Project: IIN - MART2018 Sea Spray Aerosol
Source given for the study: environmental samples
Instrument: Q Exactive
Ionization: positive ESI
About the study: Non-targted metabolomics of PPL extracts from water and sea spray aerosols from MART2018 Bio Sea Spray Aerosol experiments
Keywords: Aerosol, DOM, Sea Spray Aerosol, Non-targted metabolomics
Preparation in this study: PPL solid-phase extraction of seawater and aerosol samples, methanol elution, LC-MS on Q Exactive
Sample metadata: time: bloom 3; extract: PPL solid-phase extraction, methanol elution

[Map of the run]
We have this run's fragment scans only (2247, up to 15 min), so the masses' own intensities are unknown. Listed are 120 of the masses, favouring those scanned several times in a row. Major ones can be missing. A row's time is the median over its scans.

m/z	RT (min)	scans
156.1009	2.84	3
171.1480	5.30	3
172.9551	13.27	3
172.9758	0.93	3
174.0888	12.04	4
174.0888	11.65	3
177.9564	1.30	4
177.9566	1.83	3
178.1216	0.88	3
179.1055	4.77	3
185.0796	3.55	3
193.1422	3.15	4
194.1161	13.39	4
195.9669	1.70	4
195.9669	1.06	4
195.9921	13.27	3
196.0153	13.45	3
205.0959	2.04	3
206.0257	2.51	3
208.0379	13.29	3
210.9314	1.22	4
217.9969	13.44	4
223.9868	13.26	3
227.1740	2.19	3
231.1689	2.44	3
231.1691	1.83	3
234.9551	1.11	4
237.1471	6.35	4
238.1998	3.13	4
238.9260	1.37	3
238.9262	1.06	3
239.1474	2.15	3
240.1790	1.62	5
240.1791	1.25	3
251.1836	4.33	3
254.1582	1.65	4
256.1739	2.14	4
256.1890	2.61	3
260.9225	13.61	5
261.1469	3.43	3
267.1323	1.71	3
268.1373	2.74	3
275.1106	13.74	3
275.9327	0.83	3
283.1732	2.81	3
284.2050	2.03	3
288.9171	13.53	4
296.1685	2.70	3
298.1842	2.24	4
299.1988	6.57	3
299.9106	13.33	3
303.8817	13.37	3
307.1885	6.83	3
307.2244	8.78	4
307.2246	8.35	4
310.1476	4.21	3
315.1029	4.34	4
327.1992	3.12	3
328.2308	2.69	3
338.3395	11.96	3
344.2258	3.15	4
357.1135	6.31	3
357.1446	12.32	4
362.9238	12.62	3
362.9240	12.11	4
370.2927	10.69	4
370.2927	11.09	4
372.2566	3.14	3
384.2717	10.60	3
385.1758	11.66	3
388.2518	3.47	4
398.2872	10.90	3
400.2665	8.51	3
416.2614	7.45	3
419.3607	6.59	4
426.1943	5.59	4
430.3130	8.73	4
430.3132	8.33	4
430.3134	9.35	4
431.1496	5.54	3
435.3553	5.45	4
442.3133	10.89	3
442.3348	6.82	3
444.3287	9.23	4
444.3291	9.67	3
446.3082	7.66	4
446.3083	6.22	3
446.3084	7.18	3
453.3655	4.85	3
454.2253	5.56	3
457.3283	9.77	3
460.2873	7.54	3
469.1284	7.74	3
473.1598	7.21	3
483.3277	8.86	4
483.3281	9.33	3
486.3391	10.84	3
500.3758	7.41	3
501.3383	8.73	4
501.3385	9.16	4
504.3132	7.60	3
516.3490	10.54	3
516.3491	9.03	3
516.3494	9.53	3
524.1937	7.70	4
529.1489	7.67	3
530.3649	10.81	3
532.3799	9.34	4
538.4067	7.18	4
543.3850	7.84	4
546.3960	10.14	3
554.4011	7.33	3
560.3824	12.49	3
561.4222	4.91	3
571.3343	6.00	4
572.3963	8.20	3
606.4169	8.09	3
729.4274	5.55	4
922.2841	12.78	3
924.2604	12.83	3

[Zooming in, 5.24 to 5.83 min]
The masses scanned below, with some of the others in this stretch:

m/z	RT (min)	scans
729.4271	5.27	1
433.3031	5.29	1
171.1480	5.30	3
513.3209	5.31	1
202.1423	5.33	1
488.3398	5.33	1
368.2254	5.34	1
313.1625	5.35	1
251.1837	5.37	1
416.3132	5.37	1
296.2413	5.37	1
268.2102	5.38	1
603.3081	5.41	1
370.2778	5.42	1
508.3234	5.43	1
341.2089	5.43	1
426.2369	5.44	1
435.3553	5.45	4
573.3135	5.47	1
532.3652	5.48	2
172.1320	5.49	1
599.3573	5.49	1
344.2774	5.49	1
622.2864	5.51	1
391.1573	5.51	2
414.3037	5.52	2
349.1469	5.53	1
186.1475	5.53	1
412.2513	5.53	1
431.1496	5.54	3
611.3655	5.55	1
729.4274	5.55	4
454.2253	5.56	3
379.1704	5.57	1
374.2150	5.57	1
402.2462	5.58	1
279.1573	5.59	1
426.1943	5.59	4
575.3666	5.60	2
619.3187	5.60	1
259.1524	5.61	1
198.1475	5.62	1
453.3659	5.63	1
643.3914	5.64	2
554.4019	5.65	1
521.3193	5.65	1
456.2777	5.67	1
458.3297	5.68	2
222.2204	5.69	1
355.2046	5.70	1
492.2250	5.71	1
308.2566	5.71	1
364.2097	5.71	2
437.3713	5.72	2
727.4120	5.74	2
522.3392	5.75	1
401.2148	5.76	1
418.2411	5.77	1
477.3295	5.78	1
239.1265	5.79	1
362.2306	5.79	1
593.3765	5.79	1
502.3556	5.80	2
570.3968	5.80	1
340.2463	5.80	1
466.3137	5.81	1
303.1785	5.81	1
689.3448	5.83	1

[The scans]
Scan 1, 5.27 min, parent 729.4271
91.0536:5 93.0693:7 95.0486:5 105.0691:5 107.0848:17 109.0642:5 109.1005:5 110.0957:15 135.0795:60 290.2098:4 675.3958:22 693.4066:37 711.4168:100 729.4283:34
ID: Mass differences fit H2O to 711.4168, 2 H2O to 693.4066, 3 H2O to 675.3958. C40H61N2O10+; most likely C40H60N2O10 as [M+H]+. No structure assigned. Estimated probability 0.76.

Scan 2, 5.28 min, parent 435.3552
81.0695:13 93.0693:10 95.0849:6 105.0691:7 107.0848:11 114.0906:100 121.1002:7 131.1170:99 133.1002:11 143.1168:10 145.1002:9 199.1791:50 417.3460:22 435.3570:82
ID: C26H47N2O3+; most likely C26H46N2O3 as [M+H]+. No structure assigned. Estimated probability 0.82.

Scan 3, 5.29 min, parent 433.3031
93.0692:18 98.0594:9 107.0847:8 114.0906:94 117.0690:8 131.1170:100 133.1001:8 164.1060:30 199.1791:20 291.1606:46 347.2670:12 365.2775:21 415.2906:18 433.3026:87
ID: The ion is C25H41N2O4+. Estimated probability 0.99.

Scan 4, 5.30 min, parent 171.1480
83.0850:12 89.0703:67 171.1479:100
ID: C9H19N2O+; most likely C9H18N2O as [M+H]+. No structure assigned. Estimated probability 0.96.
Chance of each structure for C9H18N2O [M+H]+: 29% 1-Cyclohexyl-3-ethylurea, CCNC(=O)NC1CCCCC1; 4% 3-Cyclohexyl-1,1-dimethylurea, CN(C)C(=O)NC1CCCCC1; 67% not listed

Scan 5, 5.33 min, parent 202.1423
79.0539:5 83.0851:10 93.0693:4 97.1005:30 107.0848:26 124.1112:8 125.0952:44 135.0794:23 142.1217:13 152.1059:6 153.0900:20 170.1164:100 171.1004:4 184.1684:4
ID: C10H20NO3+; most likely C10H19NO3 as [M+H]+. No structure assigned. Estimated probability 0.99. Class: Fatty Acyls.
Chance of each structure for C10H19NO3 [M+H]+: 42% methyl 9-amino-9-oxononanoate, COC(=O)CCCCCCCC(N)=O; 3% 10-amino-10-oxodecanoic acid, NC(=O)CCCCCCCCC(=O)O; 3% 8-amino-3,6-dimethyl-8-oxooctanoic acid, CC(CCC(C)CC(=O)O)CC(N)=O; 52% not listed

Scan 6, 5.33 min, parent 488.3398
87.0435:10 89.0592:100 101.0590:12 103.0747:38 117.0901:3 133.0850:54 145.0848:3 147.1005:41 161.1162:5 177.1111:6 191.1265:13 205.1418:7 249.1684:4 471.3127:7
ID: C22H50NO10+; most likely C22H46O10 as [M+NH4]+. No structure assigned. Estimated probability 0.96. Class: Organooxygen compounds.
Chance of each structure for C22H46O10 [M+NH4]+: 28% CCCOCCOCCOCCOCCOCCOCCOCCOCCOCCOC; 11% COCCOCCOCCOCCOCCOCCOCCOCCOCCOC(C)C; 61% not listed

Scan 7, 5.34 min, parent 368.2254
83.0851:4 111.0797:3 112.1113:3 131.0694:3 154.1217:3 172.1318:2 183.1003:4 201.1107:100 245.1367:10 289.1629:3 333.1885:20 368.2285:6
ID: C16H34NO8+; most likely C16H30O8 as [M+NH4]+. No structure assigned. Estimated probability 0.99.
Chance of each structure for C16H30O8 [M+NH4]+: 48% O=C(O)CCCCCCC(=O)OCCOCCOCCOCCO; 5% O=C(CCCCCCC(=O)OCCOCCO)OCCOCCO (in silico); 47% not listed

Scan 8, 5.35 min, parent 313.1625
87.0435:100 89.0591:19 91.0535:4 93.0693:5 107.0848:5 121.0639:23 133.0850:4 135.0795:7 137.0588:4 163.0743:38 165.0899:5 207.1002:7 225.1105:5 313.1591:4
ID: C16H25O6+; most likely C16H24O6 as [M+H]+. No structure assigned. Estimated probability 0.77.

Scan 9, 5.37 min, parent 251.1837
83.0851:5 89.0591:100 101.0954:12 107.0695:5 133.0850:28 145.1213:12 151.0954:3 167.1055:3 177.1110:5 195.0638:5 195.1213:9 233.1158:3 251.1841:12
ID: Peaks explained: 133.0850 C6H13O3+, 89.0591 C4H9O2+. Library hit: Tetraethyleneglycol monobutyl ether; C12H26O5; [M+H]+; CCCCOCCOCCOCCOCCO.

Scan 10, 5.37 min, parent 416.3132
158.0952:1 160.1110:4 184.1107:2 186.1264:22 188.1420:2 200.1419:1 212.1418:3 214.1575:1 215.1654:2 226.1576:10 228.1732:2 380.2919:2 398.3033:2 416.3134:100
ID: Fragments: 226.1576 C16H20N+, 186.1264 C13H16N+, 160.1110 C11H14N+. The ion is C26H42NO3+. Estimated probability 0.99.

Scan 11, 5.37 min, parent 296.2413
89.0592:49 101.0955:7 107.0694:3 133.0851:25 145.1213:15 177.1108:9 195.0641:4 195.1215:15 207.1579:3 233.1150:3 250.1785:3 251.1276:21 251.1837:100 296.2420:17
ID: C14H34NO5+; most likely C14H30O5 as [M+NH4]+. No structure assigned. Estimated probability 0.95.
Chance of each structure for C14H30O5 [M+NH4]+: 36% 1-[2-[2-[2-(2-ethoxyethoxy)ethoxy]ethoxy]ethoxy]butane, CCCCOCCOCCOCCOCCOCC; 64% not listed

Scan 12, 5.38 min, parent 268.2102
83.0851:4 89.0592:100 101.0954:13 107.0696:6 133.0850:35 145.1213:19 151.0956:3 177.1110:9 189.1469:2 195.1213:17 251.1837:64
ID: Comes out with scan 9, and together they fit one molecule, C12H26O5, as [M+H]+ there and [M+NH4]+ here. Assigned product ions: 251.1837 C12H27O5+, 133.0850 C6H13O3+, 89.0592 C4H9O2+. [M+NH4]+ of C12H26O5: Tetraethyleneglycol monobutyl ether, CCCCOCCOCCOCCOCCO. Estimated probability 0.92. Class: Organooxygen compounds.
Chance of each structure for C12H26O5 [M+NH4]+: 92% Tetraethyleneglycol monobutyl ether, CCCCOCCOCCOCCOCCO; 8% not listed

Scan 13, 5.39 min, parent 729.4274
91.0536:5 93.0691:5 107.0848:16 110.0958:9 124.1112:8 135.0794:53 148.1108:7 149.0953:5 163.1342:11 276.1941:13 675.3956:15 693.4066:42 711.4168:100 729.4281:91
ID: Mass differences fit H2O to 711.4168, 2 H2O to 693.4066, 3 H2O to 675.3956. C40H61N2O10+; most likely C40H60N2O10 as [M+H]+. No structure assigned. Estimated probability 0.74.

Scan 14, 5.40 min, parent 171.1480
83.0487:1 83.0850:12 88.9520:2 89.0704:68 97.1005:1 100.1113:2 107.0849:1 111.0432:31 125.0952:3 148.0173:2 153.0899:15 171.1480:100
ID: C9H19N2O+; most likely C9H18N2O as [M+H]+. No structure assigned. Estimated probability 0.88.
Chance of each structure for C9H18N2O [M+H]+: 24% 3-Cyclohexyl-1,1-dimethylurea, CN(C)C(=O)NC1CCCCC1; 5% 1-Cyclohexyl-3-ethylurea, CCNC(=O)NC1CCCCC1; 71% not listed

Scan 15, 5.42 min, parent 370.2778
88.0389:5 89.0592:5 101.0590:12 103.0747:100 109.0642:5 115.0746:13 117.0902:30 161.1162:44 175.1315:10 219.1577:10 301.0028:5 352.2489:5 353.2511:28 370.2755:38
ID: Assigned product ions: 161.1162 C8H17O3+, 103.0747 C5H11O2+. C17H40NO7+; most likely C17H36O7 as [M+NH4]+. No structure assigned. Estimated probability 0.95. Class: Organooxygen compounds.
Chance of each structure for C17H36O7 [M+NH4]+: 7% CC(O)COC(C)COC(C)COC(C)COC(C)COCCO (in silico); 3% OCCCOCCCOCCCOCCCOCCOCCCO (in silico); 90% not listed

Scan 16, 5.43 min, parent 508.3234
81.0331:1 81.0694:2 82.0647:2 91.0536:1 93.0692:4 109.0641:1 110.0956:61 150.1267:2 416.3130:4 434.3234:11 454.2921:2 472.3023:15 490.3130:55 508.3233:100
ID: Peaks explained: 490.3130 C28H44NO6+, 110.0956 C7H12N+. The ion is C28H46NO7+. Estimated probability 1.00.

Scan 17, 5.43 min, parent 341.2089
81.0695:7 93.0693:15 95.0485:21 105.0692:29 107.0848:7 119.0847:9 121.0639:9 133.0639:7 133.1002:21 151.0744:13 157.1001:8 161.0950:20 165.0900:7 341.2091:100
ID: The ion is C22H29O3+. Estimated probability 1.00.

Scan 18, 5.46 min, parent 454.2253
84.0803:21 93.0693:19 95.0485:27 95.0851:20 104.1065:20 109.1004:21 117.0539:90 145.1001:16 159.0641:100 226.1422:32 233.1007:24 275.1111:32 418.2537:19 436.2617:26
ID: Ion formula probably C19H36NO11+. Estimated probability 0.83.

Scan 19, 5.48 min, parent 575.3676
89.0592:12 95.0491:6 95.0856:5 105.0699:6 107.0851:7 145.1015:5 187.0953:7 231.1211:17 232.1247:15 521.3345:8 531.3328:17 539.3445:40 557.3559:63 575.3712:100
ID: Mass differences fit H2O to 557.3559. By mass alone: 107.0851 C8H11+, 89.0592 C4H9O2+. No confident formula. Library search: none.

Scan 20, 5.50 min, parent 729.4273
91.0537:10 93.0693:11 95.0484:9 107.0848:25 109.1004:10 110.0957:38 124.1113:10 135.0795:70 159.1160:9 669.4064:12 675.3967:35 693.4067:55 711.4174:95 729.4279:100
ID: Mass differences fit H2O to 711.4174, 2 H2O to 693.4067, 3 H2O to 675.3967, C2H4O2 to 669.4064. Assigned product ions: 711.4174 C40H59N2O9+, 693.4067 C40H57N2O8+, 675.3967 C40H55N2O7+, 135.0795 C9H11O+, 110.0957 C7H12N+, 107.0848 C8H11+. C40H61N2O10+; most likely C40H60N2O10 as [M+H]+. No structure assigned. Estimated probability 0.76.

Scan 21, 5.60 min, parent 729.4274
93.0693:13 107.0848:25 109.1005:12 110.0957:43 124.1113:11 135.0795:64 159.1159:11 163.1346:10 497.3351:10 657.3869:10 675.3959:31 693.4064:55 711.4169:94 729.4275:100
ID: Mass differences fit H2O to 711.4169, 2 H2O to 693.4064, 3 H2O to 675.3959. Peaks explained: 711.4169 C40H59N2O9+, 693.4064 C40H57N2O8+, 675.3959 C40H55N2O7+, 135.0795 C9H11O+, 110.0957 C7H12N+, 107.0848 C8H11+. C40H61N2O10+; most likely C40H60N2O10 as [M+H]+. No structure assigned. Estimated probability 0.76.

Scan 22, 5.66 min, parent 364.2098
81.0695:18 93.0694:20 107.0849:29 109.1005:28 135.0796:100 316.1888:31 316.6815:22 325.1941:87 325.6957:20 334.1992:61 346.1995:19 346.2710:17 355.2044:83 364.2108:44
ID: Mass differences fit H2O to 346.1995, CH2O to 334.1992. By mass alone: 135.0796 C9H11O+, 109.1005 C8H13+, 107.0849 C8H11+, 93.0694 C7H9+, 81.0695 C6H9+. No confident formula. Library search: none.

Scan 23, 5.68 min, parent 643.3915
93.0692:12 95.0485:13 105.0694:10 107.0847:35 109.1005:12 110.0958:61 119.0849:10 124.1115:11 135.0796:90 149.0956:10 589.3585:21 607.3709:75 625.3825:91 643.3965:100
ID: Mass differences fit H2O to 625.3825, 2 H2O to 607.3709. By mass alone: 135.0796 C9H11O+, 110.0958 C7H12N+, 109.1005 C8H13+, 107.0847 C8H11+, 95.0485 C6H7O+. Tentative formulas, best first: C36H55N2O8+, score 0.65. The first would be C36H54N2O8 as [M+H]+. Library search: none.

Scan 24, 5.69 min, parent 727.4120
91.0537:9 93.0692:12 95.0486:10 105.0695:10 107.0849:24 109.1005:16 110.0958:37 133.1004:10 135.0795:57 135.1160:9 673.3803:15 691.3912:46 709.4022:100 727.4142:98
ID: Mass differences fit H2O to 709.4022, 2 H2O to 691.3912, 3 H2O to 673.3803. Tentative formulas, best first: C40H59N2O10+, score 0.68. The first would be C40H58N2O10 as [M+H]+. Under C40H59N2O10+: assigned ions: 709.4022 C40H57N2O9+, 691.3912 C40H55N2O8+, 135.0795 C9H11O+. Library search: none.

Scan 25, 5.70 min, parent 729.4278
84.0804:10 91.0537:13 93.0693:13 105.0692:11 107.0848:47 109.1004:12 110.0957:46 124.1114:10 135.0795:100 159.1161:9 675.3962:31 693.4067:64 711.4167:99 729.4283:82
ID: Mass differences fit H2O to 711.4167, 2 H2O to 693.4067, 3 H2O to 675.3962. Assigned product ions: 711.4167 C40H59N2O9+, 135.0795 C9H11O+. C40H61N2O10+; most likely C40H60N2O10 as [M+H]+. No structure assigned. Estimated probability 0.76.

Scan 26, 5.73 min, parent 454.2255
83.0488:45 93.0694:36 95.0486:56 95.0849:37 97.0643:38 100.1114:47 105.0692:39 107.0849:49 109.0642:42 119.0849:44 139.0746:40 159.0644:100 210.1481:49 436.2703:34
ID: Ion formula probably C19H36NO11+. This scan alone may not settle the call. Estimated probability 0.88.

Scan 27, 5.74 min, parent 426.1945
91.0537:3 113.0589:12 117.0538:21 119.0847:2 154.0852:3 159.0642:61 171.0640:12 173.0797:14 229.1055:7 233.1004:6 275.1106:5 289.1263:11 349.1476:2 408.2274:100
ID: C17H32NO11+; most likely C17H28O11 as [M+NH4]+. No structure assigned. Estimated probability 0.94.

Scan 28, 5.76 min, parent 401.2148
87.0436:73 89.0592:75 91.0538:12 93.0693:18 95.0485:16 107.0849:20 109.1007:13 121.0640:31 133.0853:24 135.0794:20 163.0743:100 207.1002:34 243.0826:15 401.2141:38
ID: Ion formula probably C20H33O8+. Another ion of the same compound would help confirm this. Estimated probability 0.90.

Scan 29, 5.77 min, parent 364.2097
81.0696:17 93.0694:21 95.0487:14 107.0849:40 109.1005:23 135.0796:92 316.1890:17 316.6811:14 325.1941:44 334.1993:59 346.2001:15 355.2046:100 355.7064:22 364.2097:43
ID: Mass differences fit H2O to 346.2001, CH2O to 334.1993. By mass alone: 135.0796 C9H11O+, 109.1005 C8H13+, 107.0849 C8H11+, 93.0694 C7H9+, 81.0696 C6H9+. No confident formula. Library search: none.

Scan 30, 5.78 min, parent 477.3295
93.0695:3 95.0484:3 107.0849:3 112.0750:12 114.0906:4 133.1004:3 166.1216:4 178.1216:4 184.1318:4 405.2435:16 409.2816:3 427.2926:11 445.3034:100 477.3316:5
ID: Mass differences fit CH4O to 445.3034. By mass alone: 112.0750 C6H10NO+. Tentative formulas, best first: C27H45N2O5+, score 0.70. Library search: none.

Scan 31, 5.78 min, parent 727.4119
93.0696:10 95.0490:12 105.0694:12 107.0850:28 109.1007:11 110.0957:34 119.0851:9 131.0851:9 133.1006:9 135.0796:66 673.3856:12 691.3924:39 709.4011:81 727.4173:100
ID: Mass differences fit H2O to 709.4011, 2 H2O to 691.3924. By mass alone: 135.0796 C9H11O+, 110.0957 C7H12N+, 107.0850 C8H11+, 105.0694 C8H9+, 95.0490 C6H7O+. Tentative formulas, best first: C40H59N2O10+, score 0.69. The first would be C40H58N2O10 as [M+H]+. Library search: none.

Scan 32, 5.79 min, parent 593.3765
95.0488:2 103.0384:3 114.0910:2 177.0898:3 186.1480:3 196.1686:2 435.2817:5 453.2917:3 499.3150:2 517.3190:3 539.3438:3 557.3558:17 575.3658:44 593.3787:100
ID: Mass differences fit H2O to 575.3658, 2 H2O to 557.3558. Ion formula probably C32H53N2O8+. Another ion of the same compound would help confirm this. Estimated probability 0.55.

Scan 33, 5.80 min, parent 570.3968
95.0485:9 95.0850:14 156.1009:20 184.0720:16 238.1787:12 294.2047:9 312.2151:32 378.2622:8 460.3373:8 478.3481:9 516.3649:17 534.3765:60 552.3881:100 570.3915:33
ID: Mass differences fit 2 H2O to 534.3765, 3 H2O to 516.3649. C31H56NO8+; most likely C31H55NO8 as [M+H]+. No structure assigned. Estimated probability 0.91.

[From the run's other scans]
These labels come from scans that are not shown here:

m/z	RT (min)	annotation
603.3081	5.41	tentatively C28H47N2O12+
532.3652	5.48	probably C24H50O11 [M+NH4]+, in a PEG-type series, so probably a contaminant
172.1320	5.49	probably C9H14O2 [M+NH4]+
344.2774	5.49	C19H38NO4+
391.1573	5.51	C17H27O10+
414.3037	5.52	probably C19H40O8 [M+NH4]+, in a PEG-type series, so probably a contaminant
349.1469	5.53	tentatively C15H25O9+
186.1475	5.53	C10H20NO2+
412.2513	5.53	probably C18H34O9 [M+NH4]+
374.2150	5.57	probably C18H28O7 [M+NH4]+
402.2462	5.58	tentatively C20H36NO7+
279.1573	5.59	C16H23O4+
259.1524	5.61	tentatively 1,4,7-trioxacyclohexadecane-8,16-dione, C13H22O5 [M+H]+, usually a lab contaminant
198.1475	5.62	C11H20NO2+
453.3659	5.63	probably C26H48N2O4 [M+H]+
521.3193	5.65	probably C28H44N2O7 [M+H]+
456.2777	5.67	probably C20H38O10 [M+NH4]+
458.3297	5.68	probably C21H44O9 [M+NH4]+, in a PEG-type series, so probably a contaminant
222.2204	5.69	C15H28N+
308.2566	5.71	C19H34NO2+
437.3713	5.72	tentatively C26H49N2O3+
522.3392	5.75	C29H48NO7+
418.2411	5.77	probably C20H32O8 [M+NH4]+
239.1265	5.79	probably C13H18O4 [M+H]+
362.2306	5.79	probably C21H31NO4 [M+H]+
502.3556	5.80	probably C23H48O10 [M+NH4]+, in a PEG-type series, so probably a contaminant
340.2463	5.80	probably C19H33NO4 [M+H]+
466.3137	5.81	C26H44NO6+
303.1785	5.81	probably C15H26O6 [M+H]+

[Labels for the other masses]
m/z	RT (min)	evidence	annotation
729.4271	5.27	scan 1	probably C40H60N2O10 [M+H]+
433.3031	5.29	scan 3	C25H41N2O4+
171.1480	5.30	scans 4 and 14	probably C9H18N2O [M+H]+
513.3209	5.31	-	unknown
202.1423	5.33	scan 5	probably C10H19NO3 [M+H]+
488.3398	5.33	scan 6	probably C22H46O10 [M+NH4]+, in a PEG-type series, so probably a contaminant
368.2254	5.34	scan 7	probably C16H30O8 [M+NH4]+
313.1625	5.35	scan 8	probably C16H24O6 [M+H]+
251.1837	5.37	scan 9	putatively Tetraethyleneglycol monobutyl ether, C12H26O5 [M+H]+, usually a lab contaminant
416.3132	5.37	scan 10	C26H42NO3+
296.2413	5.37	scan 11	probably C14H30O5 [M+NH4]+
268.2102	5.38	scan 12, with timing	probably [M+NH4]+ of the molecule that gives 251.1837 (putatively Tetraethyleneglycol monobutyl ether), usually a lab contaminant
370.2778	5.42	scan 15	probably C17H36O7 [M+NH4]+, in a PEG-type series, so probably a contaminant
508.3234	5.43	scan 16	C28H46NO7+
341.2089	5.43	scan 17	C22H29O3+
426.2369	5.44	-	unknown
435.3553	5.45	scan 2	probably C26H46N2O3 [M+H]+
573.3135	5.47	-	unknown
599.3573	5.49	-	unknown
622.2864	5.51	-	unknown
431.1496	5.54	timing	probably [M+Na]+ of the molecule that gives 426.1943 (C17H28O11)
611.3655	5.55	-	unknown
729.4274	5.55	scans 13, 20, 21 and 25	probably C40H60N2O10 [M+H]+
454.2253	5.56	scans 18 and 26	tentatively C19H36NO11+
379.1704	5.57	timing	probably [M+Na]+ of the molecule that gives 374.2150 (C18H28O7)
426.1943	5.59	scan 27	probably C17H28O11 [M+NH4]+
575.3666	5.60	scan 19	unknown
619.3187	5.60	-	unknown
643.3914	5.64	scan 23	unknown
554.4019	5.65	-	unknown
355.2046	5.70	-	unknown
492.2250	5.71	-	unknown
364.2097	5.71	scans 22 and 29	unknown
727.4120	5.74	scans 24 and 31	unknown
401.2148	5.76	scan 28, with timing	probably [M+H]+ of the molecule that gives 418.2411 (C20H32O8)
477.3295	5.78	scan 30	unknown
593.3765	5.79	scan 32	tentatively C32H53N2O8+
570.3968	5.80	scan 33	probably C31H55NO8 [M+H]+
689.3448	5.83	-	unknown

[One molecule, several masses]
- At 5.37 min, 2 masses probably come from one molecule, putatively Tetraethyleneglycol monobutyl ether (C12H26O5), usually a lab contaminant: 251.1837 [M+H]+ and 268.2102 [M+NH4]+.
- At 5.57 min, 2 masses probably come from one molecule, C18H28O7: 374.2150 [M+NH4]+ and 379.1704 [M+Na]+.
- At 5.59 min, 2 masses probably come from one molecule, C17H28O11: 426.1943 [M+NH4]+ and 431.1496 [M+Na]+.
- At 5.77 min, 2 masses probably come from one molecule, C20H32O8: 418.2411 [M+NH4]+ and 401.2148 [M+H]+.